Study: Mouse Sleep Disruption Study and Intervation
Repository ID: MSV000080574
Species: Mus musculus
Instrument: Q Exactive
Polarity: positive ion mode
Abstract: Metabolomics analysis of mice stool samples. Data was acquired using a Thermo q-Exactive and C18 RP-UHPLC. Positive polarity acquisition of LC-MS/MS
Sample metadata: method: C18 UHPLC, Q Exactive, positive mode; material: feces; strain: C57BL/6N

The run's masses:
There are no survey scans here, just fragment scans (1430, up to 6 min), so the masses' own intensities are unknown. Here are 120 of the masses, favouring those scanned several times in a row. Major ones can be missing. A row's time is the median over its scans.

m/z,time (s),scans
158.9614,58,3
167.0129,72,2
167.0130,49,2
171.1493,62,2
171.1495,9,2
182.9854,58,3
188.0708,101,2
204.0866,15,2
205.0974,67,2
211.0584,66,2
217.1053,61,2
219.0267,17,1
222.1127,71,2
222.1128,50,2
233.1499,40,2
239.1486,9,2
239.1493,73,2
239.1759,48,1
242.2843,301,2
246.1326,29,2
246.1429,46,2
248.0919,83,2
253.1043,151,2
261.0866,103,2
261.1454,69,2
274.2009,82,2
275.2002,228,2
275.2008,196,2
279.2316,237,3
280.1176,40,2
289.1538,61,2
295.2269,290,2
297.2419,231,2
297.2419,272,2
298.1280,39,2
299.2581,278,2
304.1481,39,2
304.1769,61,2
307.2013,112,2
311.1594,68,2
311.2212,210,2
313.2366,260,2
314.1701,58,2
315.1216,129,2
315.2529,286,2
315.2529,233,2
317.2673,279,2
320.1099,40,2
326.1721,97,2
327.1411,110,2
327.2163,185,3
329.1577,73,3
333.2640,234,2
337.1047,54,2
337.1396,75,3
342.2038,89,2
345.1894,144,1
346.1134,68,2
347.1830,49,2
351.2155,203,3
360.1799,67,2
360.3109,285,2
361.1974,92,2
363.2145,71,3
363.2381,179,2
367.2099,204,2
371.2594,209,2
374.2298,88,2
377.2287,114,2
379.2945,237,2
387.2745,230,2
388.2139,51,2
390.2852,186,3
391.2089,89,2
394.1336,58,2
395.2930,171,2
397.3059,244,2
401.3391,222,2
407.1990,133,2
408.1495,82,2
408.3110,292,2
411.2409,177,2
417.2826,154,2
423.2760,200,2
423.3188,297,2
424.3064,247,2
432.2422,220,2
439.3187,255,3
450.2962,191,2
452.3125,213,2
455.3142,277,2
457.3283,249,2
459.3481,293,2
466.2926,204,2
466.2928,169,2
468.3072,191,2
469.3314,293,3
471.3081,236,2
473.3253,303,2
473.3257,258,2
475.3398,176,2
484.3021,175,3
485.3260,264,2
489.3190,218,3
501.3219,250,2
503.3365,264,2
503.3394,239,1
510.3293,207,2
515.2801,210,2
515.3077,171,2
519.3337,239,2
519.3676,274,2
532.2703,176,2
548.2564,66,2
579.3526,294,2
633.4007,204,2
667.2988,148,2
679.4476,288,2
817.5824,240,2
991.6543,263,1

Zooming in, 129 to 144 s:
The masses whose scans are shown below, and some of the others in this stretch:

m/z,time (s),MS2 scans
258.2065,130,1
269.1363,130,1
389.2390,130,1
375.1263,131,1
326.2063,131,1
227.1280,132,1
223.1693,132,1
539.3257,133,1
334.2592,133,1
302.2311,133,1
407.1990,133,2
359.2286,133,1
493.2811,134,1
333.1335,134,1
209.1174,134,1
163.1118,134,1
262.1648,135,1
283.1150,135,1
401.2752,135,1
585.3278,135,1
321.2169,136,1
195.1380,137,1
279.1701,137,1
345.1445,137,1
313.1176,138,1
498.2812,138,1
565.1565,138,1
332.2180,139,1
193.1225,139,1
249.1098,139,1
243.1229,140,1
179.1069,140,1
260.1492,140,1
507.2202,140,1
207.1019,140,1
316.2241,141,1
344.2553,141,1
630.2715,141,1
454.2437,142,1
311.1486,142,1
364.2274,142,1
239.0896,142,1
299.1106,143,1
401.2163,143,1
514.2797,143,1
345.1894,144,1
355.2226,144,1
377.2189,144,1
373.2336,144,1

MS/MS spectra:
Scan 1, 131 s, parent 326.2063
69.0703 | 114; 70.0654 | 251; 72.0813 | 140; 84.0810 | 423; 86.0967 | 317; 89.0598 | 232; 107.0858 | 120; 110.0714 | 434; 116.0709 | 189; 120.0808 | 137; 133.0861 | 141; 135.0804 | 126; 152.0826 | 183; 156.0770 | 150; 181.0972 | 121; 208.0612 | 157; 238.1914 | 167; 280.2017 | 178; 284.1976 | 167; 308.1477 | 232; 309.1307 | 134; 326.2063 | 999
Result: C16H28N3O4+; most likely C16H27N3O4 as [M+H]+. No structure assigned. This scan alone may not settle the call.
Assigned peaks:
m/z 69.0703 C5H9+
m/z 70.0654 C4H8N+
m/z 72.0813 C4H10N+
m/z 84.0810 C5H10N+
m/z 86.0967 C5H12N+
m/z 107.0858 C8H11+
m/z 110.0714 C5H8N3+
m/z 116.0709 C5H10NO2+
m/z 120.0808 C8H10N+
m/z 135.0804 C9H11O+
m/z 152.0826 C7H10N3O+
m/z 156.0770 C6H10N3O2+
m/z 181.0972 C9H13N2O2+
m/z 238.1914 C13H24N3O+
m/z 280.2017 C15H26N3O2+
m/z 284.1976 C14H26N3O3+
m/z 326.2063 precursor

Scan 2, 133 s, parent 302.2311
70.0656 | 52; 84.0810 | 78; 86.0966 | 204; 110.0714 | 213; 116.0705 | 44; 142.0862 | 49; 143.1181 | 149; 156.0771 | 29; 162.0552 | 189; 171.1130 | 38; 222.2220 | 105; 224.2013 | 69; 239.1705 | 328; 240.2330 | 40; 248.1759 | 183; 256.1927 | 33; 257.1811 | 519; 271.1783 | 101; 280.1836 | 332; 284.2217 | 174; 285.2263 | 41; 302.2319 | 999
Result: Mass differences fit H2O to 284.2217. Small ions: 116.0705 C5H10NO2+, 86.0966 C5H12N+, 84.0810 C5H10N+, 70.0656 C4H8N+. No formula scored well. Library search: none.

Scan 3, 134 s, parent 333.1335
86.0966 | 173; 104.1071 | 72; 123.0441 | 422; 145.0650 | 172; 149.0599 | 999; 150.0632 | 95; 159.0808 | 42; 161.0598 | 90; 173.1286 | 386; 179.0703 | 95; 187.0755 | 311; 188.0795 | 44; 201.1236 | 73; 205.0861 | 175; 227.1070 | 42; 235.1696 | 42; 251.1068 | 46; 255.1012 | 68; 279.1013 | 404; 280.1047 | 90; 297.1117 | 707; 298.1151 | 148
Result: Mass differences fit 2 H2O to 297.1117, 3 H2O to 279.1013, C6H10O4 to 187.0755. Small ions: 104.1071 C5H14NO+, 86.0966 C5H12N+. No formula scored well. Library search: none.

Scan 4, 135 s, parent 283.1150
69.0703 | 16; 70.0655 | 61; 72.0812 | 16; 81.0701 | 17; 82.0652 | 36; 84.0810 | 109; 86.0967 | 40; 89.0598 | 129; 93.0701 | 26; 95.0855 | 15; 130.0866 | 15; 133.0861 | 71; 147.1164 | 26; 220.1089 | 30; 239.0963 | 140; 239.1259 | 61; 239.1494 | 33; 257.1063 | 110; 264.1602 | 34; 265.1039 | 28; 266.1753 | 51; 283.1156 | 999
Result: Mass differences fit H2O to 265.1039, CO2 to 239.1259. Small ions: 130.0866 C6H12NO2+, 95.0855 C7H11+, 93.0701 C7H9+, 89.0598 C4H9O2+, 86.0967 C5H12N+, 84.0810 C5H10N+, 82.0652 C5H8N+, 81.0701 C6H9+, 72.0812 C4H10N+, 70.0655 C4H8N+, 69.0703 C5H9+. No formula scored well. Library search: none.

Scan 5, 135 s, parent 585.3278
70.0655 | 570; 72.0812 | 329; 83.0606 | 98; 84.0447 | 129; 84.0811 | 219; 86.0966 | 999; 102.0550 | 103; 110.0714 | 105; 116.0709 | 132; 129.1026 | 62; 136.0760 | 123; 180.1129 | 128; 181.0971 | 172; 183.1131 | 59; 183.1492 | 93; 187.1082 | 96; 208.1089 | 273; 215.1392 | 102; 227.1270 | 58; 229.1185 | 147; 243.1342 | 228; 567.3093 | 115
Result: C26H45N6O9+; most likely C26H44N6O9 as [M+H]+. No structure assigned. This scan alone may not settle the call.
Structure candidates for C26H44N6O9 [M+H]+, most likely first:
CC(C)CC(NC(=O)C1CCCN1C(=O)C(N)CCC(N)=O)C(=O)NC(CCC(=O)O)C(=O)NC(C(=O)O)C(C)C (in silico): 0.10
none of these: 0.90
Assigned peaks:
m/z 70.0655 C4H8N+
m/z 72.0812 C4H10N+
m/z 83.0606 C4H7N2+
m/z 84.0447 C4H6NO+
m/z 84.0811 C5H10N+
m/z 86.0966 C5H12N+
m/z 102.0550 C4H8NO2+
m/z 110.0714 C5H8N3+
m/z 116.0709 C5H10NO2+
m/z 129.1026 C6H13N2O+
m/z 136.0760 C8H10NO+
m/z 180.1129 C9H14N3O+
m/z 181.0971 C9H13N2O2+
m/z 183.1131 C9H15N2O2+
m/z 183.1492 C10H19N2O+
m/z 187.1082 C8H15N2O3+
m/z 208.1089 C10H14N3O2+
m/z 215.1392 C10H19N2O3+
m/z 227.1270 C12H19O4+
m/z 229.1185 C10H17N2O4+

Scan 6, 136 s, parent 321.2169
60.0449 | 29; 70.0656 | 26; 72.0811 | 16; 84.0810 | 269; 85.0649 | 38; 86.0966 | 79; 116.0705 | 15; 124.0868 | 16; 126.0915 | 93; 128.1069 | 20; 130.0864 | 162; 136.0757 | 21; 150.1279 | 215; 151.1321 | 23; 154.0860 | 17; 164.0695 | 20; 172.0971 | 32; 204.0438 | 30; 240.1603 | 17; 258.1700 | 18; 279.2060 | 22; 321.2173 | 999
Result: Tentative composition C18H29N2O3+. This scan alone may not settle the call.
Assigned peaks:
m/z 60.0449 C2H6NO+
m/z 70.0656 C4H8N+
m/z 72.0811 C4H10N+
m/z 84.0810 C5H10N+
m/z 85.0649 C5H9O+
m/z 86.0966 C5H12N+
m/z 116.0705 C5H10NO2+
m/z 126.0915 C7H12NO+
m/z 128.1069 C7H14NO+
m/z 130.0864 C6H12NO2+
m/z 136.0757 C8H10NO+
m/z 150.1279 C10H16N+
m/z 154.0860 C8H12NO2+
m/z 172.0971 C8H14NO3+
m/z 240.1603 C13H22NO3+
m/z 279.2060 C16H27N2O2+
m/z 321.2173 precursor

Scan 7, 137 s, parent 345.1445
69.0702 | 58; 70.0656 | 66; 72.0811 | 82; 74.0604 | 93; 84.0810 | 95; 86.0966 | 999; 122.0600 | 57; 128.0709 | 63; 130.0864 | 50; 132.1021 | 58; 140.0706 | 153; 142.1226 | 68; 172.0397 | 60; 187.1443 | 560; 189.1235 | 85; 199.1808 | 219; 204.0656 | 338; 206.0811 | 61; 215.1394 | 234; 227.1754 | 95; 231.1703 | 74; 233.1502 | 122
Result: Tentative composition C16H22N2NaO5+. This scan alone may not settle the call.
Assigned peaks:
m/z 69.0702 C5H9+
m/z 70.0656 C4H8N+
m/z 72.0811 C4H10N+
m/z 74.0604 C3H8NO+
m/z 84.0810 C5H10N+
m/z 86.0966 C5H12N+
m/z 122.0600 C7H8NO+
m/z 128.0709 C6H10NO2+
m/z 130.0864 C6H12NO2+
m/z 132.1021 C6H14NO2+
m/z 140.0706 C7H10NO2+
m/z 142.1226 C8H16NO+
m/z 172.0397 C10H6NO2+
m/z 187.1443 C9H19N2O2+
m/z 189.1235 C8H17N2O3+
m/z 204.0656 C11H10NO3+
m/z 206.0811 C11H12NO3+
m/z 215.1394 C10H19N2O3+

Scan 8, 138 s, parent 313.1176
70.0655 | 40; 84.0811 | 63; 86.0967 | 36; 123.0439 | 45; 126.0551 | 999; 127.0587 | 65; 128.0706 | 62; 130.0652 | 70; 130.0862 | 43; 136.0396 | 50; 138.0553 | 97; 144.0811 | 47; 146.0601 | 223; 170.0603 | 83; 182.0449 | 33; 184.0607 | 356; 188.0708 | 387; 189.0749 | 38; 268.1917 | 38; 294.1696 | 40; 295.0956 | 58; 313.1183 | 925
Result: Tentatively Calipyridone C, Cc1cc(O)cc(=O)n1C(Cc1c[nH]c2ccccc12)C(=O)O (C17H16N2O4, [M+H]+).
Structure candidates for C17H16N2O4 [M+H]+, most likely first:
Calipyridone C, Cc1cc(O)cc(=O)n1C(Cc1c[nH]c2ccccc12)C(=O)O: 0.51
2-(2,6-dihydroxyanilino)-3-(1H-indol-3-yl)propanoic acid, O=C(O)C(Cc1c[nH]c2ccccc12)Nc1c(O)cccc1O: 0.03
none of these: 0.46
Assigned peaks:
m/z 84.0811 C5H10N+
m/z 123.0439 C7H7O2+
m/z 126.0551 C6H8NO2+
m/z 128.0706 C6H10NO2+
m/z 130.0652 C9H8N+
m/z 136.0396 C7H6NO2+
m/z 138.0553 C7H8NO2+
m/z 144.0811 C10H10N+
m/z 146.0601 C9H8NO+
m/z 170.0603 C11H8NO+
m/z 184.0607 C8H10NO4+
m/z 188.0708 C11H10NO2+
m/z 313.1183 precursor

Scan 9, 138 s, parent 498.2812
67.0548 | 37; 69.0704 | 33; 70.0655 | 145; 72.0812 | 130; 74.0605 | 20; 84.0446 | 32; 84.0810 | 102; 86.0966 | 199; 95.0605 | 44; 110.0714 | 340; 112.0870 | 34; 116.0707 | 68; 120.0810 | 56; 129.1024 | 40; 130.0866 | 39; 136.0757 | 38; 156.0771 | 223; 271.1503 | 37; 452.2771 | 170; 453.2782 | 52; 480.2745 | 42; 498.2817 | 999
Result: Mass differences fit CH2O2 to 452.2771. Formula candidates: C24H40N3O8+ 0.64; C25H44N3O3S2+ 0.12. The first would be C24H39N3O8 as [M+H]+. Assuming C24H40N3O8+: fragment formulas: 452.2771 C23H38N3O6+, 271.1503 C9H23N2O7+, 156.0771 C6H10N3O2+, 136.0757 C8H10NO+, 130.0866 C6H12NO2+, 129.1024 C6H13N2O+, 120.0810 C8H10N+, 116.0707 C5H10NO2+, 112.0870 C5H10N3+, 110.0714 C5H8N3+, 95.0605 C5H7N2+, 86.0966 C5H12N+, 84.0810 C5H10N+, 84.0446 C4H6NO+, 74.0605 C3H8NO+, 72.0812 C4H10N+, 70.0655 C4H8N+, 69.0704 C5H9+, 67.0548 C5H7+. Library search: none.

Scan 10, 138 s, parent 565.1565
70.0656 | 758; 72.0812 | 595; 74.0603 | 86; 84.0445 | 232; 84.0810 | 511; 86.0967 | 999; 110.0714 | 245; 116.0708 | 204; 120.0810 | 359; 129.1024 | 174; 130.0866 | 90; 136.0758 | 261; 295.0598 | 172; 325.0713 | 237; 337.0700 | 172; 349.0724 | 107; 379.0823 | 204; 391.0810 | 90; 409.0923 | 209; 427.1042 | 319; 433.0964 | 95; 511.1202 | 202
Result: Small ions: 130.0866 C6H12NO2+, 120.0810 C8H10N+, 116.0708 C5H10NO2+, 86.0967 C5H12N+, 84.0810 C5H10N+, 84.0445 C4H6NO+, 74.0603 C3H8NO+, 72.0812 C4H10N+, 70.0656 C4H8N+. No formula scored well. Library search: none.

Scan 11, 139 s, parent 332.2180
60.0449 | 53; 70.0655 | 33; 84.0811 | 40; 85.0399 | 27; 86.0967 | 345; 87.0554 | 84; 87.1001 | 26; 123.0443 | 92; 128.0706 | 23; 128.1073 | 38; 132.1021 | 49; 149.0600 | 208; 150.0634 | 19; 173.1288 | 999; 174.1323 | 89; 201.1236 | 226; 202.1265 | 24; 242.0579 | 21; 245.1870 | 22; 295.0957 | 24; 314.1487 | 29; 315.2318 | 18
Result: C15H30N3O5+; most likely C15H29N3O5 as [M+H]+. No structure assigned.
Structure candidates for C15H29N3O5 [M+H]+, most likely first:
Ser-Ile-Ile, CCC(C)C(NC(=O)C(NC(=O)C(N)CO)C(C)CC)C(=O)O: 0.16
Ser-Ile-Leu, CCC(C)C(NC(=O)C(N)CO)C(=O)NC(CC(C)C)C(=O)O: 0.10
Ser-Leu-Leu, CC(C)CC(NC(=O)C(CC(C)C)NC(=O)C(N)CO)C(=O)O: 0.04
Ser-Leu-Ile, CCC(C)C(NC(=O)C(CC(C)C)NC(=O)C(N)CO)C(=O)O: 0.04
none of these: 0.66
Assigned peaks:
m/z 60.0449 C2H6NO+
m/z 86.0967 C5H12N+
m/z 87.0554 C3H7N2O+
m/z 123.0443 C7H7O2+
m/z 132.1021 C6H14NO2+
m/z 149.0600 C9H9O2+
m/z 173.1288 C8H17N2O2+
m/z 201.1236 C9H17N2O3+

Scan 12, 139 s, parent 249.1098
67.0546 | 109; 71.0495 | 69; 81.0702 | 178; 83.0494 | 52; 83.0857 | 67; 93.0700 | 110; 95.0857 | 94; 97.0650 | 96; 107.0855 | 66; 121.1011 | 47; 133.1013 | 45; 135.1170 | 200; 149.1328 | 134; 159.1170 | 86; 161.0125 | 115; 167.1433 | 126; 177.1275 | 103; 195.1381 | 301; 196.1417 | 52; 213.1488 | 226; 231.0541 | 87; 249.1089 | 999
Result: Small ions: 149.1328 C11H17+, 135.1170 C10H15+, 107.0855 C8H11+, 97.0650 C6H9O+, 95.0857 C7H11+, 93.0700 C7H9+, 83.0857 C6H11+, 83.0494 C5H7O+, 81.0702 C6H9+, 71.0495 C4H7O+, 67.0546 C5H7+. No formula scored well. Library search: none.

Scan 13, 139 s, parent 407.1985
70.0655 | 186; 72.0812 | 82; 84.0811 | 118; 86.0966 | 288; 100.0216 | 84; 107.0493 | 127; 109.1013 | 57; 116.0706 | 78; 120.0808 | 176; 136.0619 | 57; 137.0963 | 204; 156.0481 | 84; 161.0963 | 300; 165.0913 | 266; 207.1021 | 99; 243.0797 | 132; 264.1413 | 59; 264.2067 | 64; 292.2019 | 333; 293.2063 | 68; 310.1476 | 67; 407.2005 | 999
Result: Small ions: 137.0963 C9H13O+, 120.0808 C8H10N+, 116.0706 C5H10NO2+, 109.1013 C8H13+, 86.0966 C5H12N+, 84.0811 C5H10N+, 72.0812 C4H10N+, 70.0655 C4H8N+. No formula scored well. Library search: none.

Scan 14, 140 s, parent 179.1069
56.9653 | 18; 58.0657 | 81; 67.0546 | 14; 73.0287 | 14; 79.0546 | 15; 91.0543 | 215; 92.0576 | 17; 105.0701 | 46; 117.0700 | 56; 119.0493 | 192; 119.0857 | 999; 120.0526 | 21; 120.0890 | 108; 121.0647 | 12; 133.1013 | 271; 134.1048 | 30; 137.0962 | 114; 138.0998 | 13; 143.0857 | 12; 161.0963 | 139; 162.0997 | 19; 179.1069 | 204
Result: C11H15O2+; most likely C11H14O2 as [M+H]+. No structure assigned.
Assigned peaks:
m/z 91.0543 C7H7+
m/z 105.0701 C8H9+
m/z 117.0700 C9H9+
m/z 119.0493 C8H7O+
m/z 119.0857 C9H11+
m/z 137.0962 C9H13O+
m/z 161.0963 C11H13O+
m/z 179.1069 precursor

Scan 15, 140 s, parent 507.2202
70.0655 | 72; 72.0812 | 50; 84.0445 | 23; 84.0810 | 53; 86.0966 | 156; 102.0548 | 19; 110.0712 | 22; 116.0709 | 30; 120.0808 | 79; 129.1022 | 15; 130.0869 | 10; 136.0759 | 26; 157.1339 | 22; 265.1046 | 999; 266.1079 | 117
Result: Small ions: 120.0808 C8H10N+, 86.0966 C5H12N+, 84.0810 C5H10N+, 70.0655 C4H8N+. Formula candidates: C21H35N2O12+ 0.13. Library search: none.

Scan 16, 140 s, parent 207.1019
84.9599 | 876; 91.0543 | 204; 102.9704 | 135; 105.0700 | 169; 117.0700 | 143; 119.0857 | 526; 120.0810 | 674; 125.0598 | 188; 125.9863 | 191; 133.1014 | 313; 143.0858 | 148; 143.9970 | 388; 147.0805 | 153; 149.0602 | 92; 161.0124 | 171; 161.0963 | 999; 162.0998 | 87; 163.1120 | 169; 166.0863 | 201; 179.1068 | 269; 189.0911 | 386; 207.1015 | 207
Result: Mass differences fit H2O to 189.0911, CO to 179.1068, CO2 to 163.1120, CH2O2 to 161.0963. Small ions: 143.0858 C11H11+, 119.0857 C9H11+, 117.0700 C9H9+, 105.0700 C8H9+, 91.0543 C7H7+. No formula scored well. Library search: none.

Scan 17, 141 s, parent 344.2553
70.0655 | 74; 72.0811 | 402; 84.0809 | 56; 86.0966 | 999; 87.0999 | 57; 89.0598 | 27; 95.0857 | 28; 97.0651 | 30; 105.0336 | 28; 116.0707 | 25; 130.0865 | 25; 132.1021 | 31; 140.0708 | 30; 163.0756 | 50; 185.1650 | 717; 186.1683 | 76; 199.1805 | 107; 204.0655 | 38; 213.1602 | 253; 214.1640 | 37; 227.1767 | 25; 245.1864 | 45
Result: C17H34N3O4+; most likely C17H33N3O4 as [M+H]+. No structure assigned. Likely class: Polypeptides.
Structure candidates for C17H33N3O4 [M+H]+, most likely first:
Val-Ile-Ile, CCC(C)C(NC(=O)C(NC(=O)C(N)C(C)C)C(C)CC)C(=O)O: 0.06
Val-Ile-Leu, CCC(C)C(NC(=O)C(N)C(C)C)C(=O)NC(CC(C)C)C(=O)O: 0.04
Val-Leu-Ile, CCC(C)C(NC(=O)C(CC(C)C)NC(=O)C(N)C(C)C)C(=O)O: 0.03
none of these: 0.87
Assigned peaks:
m/z 70.0655 C4H8N+
m/z 72.0811 C4H10N+
m/z 84.0809 C5H10N+
m/z 86.0966 C5H12N+
m/z 163.0756 C10H11O2+
m/z 185.1650 C10H21N2O+
m/z 199.1805 C11H23N2O+
m/z 213.1602 C11H21N2O2+
m/z 245.1864 C12H25N2O3+

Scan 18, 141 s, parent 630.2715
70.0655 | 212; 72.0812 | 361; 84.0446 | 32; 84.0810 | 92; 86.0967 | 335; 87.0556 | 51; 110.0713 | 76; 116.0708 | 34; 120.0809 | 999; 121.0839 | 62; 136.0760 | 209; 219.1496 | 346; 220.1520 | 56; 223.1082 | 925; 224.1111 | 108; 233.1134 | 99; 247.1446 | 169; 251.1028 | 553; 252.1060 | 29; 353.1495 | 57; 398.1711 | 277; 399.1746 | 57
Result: Small ions: 136.0760 C8H10NO+, 120.0809 C8H10N+, 87.0556 C3H7N2O+, 86.0967 C5H12N+, 84.0810 C5H10N+, 72.0812 C4H10N+, 70.0655 C4H8N+. No formula scored well. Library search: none.

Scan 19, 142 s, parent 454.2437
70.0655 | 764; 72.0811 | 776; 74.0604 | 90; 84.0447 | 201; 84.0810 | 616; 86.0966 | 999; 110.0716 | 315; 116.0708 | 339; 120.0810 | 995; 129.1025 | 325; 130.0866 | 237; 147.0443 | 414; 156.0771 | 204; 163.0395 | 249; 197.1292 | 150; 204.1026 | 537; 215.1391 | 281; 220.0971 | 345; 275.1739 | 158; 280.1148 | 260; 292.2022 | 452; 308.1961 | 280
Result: Small ions: 130.0866 C6H12NO2+, 129.1025 C6H13N2O+, 120.0810 C8H10N+, 116.0708 C5H10NO2+, 86.0966 C5H12N+, 84.0810 C5H10N+, 84.0447 C4H6NO+, 74.0604 C3H8NO+, 72.0811 C4H10N+, 70.0655 C4H8N+. No formula scored well. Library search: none.

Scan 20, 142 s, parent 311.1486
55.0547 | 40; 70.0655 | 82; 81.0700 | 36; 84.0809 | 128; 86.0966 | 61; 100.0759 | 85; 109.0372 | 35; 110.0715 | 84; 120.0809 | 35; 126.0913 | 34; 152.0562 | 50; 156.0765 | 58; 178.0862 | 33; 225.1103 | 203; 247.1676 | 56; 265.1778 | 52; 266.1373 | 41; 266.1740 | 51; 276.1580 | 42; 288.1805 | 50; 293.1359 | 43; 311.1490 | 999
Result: Small ions: 156.0765 C6H10N3O2+, 120.0809 C8H10N+, 100.0759 C5H10NO+, 86.0966 C5H12N+, 84.0809 C5H10N+, 81.0700 C6H9+, 70.0655 C4H8N+, 55.0547 C4H7+. No formula scored well. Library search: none.

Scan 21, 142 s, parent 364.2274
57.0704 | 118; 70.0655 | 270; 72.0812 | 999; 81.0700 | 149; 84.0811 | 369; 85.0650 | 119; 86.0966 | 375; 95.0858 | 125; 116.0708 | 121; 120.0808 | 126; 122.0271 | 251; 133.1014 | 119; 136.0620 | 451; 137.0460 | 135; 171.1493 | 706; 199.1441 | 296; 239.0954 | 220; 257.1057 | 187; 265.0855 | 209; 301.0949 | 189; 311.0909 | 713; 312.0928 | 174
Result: Small ions: 120.0808 C8H10N+, 116.0708 C5H10NO2+, 95.0858 C7H11+, 86.0966 C5H12N+, 85.0650 C5H9O+, 84.0811 C5H10N+, 81.0700 C6H9+, 72.0812 C4H10N+, 70.0655 C4H8N+, 57.0704 C4H9+. No formula scored well. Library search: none.

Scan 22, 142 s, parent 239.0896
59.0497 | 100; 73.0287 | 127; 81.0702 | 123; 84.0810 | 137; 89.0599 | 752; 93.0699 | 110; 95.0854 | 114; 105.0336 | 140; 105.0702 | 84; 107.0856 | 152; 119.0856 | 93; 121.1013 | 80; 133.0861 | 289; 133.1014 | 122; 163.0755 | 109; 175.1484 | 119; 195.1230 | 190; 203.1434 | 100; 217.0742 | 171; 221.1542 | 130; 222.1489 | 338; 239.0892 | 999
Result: Small ions: 119.0856 C9H11+, 107.0856 C8H11+, 95.0854 C7H11+, 93.0699 C7H9+, 89.0599 C4H9O2+, 84.0810 C5H10N+, 81.0702 C6H9+, 73.0287 C3H5O2+, 59.0497 C3H7O+. No formula scored well. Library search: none.

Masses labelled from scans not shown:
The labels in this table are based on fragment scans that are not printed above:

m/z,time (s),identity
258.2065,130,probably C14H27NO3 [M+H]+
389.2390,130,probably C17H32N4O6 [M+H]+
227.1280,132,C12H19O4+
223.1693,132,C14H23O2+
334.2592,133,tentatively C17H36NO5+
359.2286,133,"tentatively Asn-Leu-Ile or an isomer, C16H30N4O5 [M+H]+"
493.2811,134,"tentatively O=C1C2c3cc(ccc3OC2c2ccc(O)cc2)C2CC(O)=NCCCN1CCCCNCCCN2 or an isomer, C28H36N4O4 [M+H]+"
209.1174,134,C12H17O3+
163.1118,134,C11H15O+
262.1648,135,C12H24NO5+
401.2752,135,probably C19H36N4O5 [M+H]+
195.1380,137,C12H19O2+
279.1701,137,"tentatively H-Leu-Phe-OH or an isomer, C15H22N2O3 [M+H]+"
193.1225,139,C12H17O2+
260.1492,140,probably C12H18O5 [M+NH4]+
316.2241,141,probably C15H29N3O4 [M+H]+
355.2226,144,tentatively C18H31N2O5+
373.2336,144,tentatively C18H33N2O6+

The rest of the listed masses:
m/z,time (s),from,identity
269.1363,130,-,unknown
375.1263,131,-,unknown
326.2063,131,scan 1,probably C16H27N3O4 [M+H]+
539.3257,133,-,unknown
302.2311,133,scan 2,unknown
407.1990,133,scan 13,unknown
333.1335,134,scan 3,unknown
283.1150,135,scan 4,unknown
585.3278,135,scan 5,probably C26H44N6O9 [M+H]+
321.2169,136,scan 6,tentatively C18H29N2O3+
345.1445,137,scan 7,tentatively C16H22N2NaO5+
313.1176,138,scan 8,"tentatively Calipyridone C, C17H16N2O4 [M+H]+"
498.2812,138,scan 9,unknown
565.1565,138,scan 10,unknown
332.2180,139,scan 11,probably C15H29N3O5 [M+H]+
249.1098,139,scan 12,unknown
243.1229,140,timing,probably [M+H]+ of the molecule that gives 260.1492 (C12H18O5)
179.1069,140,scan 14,probably C11H14O2 [M+H]+
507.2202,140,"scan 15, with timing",probably [2M+Na]+ of the molecule that gives 260.1492 (C12H18O5)
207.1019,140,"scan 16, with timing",probably [M+H-2H2O]+ of the molecule that gives 260.1492 (C12H18O5)
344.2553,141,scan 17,probably C17H33N3O4 [M+H]+
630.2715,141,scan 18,unknown
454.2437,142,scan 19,unknown
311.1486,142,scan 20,unknown
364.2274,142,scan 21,unknown
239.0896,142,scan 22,unknown
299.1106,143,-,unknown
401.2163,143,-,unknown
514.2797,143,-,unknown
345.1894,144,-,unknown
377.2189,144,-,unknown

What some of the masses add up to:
- At 140 s, 4 masses probably come from one molecule, C12H18O5: 260.1492 [M+NH4]+, 243.1229 [M+H]+, 207.1019 [M+H-2H2O]+ and 507.2202 [2M+Na]+.